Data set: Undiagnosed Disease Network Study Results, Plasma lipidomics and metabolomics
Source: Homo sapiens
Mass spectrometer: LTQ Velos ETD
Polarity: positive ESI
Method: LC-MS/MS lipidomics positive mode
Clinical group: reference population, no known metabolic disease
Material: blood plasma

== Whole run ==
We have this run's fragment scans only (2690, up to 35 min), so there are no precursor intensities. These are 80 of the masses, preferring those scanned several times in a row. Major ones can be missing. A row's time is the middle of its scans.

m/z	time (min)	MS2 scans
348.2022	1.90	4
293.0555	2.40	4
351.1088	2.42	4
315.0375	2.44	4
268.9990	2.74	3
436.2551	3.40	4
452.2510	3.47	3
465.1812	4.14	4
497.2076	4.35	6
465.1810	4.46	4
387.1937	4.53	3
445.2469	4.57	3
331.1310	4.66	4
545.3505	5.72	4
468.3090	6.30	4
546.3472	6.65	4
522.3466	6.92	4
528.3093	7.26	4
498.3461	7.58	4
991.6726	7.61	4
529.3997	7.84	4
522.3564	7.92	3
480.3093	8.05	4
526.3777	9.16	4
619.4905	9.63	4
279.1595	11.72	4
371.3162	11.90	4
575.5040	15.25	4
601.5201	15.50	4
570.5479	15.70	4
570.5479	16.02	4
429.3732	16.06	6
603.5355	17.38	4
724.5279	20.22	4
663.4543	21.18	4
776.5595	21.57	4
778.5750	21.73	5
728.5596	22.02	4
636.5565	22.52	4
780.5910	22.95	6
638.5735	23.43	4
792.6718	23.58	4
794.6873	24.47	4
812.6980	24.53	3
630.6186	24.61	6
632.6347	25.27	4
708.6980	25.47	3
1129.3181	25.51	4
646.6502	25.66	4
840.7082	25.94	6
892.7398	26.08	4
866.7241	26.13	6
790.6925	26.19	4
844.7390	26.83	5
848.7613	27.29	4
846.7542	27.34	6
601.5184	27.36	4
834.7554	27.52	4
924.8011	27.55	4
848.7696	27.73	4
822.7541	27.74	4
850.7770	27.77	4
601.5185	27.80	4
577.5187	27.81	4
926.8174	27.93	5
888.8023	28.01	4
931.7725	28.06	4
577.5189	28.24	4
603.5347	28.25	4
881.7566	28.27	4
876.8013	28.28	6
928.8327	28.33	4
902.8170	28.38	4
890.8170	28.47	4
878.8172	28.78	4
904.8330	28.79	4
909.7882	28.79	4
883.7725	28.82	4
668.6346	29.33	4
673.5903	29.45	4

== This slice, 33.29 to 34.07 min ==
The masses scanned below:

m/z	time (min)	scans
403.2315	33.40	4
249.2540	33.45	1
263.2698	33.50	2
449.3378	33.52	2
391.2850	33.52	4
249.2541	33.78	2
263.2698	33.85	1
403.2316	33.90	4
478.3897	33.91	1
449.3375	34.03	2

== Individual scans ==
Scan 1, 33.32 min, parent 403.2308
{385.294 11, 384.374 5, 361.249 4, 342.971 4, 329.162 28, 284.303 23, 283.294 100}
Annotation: Tentative composition C20H35O8+. A better scan would help confirm this. Much of the strong signal is not assigned to this ion.

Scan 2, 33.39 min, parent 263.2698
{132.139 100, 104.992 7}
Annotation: Tentative composition C14H35N2O2+.
Peak assignments:
132.139: C7H18NO+

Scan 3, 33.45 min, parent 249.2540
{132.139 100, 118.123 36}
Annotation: Low-mass fragments fit 132.139 C7H18NO+, 118.123 C6H16NO+. No confident formula. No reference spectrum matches.

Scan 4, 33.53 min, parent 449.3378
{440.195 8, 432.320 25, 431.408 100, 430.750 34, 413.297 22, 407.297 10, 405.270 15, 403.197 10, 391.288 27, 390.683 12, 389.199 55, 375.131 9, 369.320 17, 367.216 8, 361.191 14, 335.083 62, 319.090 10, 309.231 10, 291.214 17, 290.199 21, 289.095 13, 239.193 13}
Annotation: Tentative composition C26H45N2O4+. A better scan would help confirm this. Much of the strong signal is not assigned to this ion.

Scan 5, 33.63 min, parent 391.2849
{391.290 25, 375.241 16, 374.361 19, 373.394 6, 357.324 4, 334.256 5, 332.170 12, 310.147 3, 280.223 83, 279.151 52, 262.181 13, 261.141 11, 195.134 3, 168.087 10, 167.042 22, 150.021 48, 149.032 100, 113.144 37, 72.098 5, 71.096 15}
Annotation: Tentative composition C24H39O4+. A better scan would help confirm this. Much of the strong signal is not assigned to this ion.

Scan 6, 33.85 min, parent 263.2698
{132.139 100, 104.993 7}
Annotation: Tentative composition C14H35N2O2+.
Peak assignments:
132.139: C7H18NO+

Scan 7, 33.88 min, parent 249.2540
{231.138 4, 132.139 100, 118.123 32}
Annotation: Low-mass fragments fit 132.139 C7H18NO+, 118.123 C6H16NO+. No confident formula. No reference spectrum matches.

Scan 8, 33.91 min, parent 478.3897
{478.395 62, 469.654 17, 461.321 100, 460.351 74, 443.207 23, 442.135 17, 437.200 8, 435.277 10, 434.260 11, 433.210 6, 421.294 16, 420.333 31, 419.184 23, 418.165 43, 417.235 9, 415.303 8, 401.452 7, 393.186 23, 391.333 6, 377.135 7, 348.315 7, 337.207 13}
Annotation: Tentative composition C29H52NO4+. A better scan would help confirm this. Much of the strong signal is not assigned to this ion.

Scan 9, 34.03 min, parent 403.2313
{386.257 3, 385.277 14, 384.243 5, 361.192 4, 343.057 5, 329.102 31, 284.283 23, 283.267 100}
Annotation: Tentative composition C20H35O8+. A better scan would help confirm this. Much of the strong signal is not assigned to this ion.

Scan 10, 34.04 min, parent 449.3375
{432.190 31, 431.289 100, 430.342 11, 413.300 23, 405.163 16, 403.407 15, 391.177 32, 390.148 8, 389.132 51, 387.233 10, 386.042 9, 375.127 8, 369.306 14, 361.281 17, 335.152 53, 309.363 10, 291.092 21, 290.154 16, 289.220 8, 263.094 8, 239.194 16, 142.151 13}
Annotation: Tentative composition C26H45N2O4+. A better scan would help confirm this. Much of the strong signal is not assigned to this ion.

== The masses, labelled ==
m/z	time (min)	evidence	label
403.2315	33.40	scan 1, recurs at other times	tentatively C20H35O8+ (the spectrum may be mixed) (perhaps background, or a peak's tail)
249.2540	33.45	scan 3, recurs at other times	unknown (perhaps background, or a peak's tail)
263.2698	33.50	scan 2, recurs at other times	tentatively C14H35N2O2+ (perhaps background, or a peak's tail)
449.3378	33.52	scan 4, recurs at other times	tentatively C26H45N2O4+ (the spectrum may be mixed) (perhaps background, or a peak's tail)
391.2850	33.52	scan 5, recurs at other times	tentatively C24H39O4+ (the spectrum may be mixed) (perhaps background, or a peak's tail)
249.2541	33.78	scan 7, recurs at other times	unknown (perhaps background, or a peak's tail)
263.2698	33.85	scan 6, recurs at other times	tentatively C14H35N2O2+ (perhaps background, or a peak's tail)
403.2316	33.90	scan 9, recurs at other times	tentatively C20H35O8+ (the spectrum may be mixed) (perhaps background, or a peak's tail)
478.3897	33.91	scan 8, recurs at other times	tentatively C29H52NO4+ (the spectrum may be mixed) (perhaps background, or a peak's tail)
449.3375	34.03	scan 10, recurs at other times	tentatively C26H45N2O4+ (the spectrum may be mixed) (perhaps background, or a peak's tail)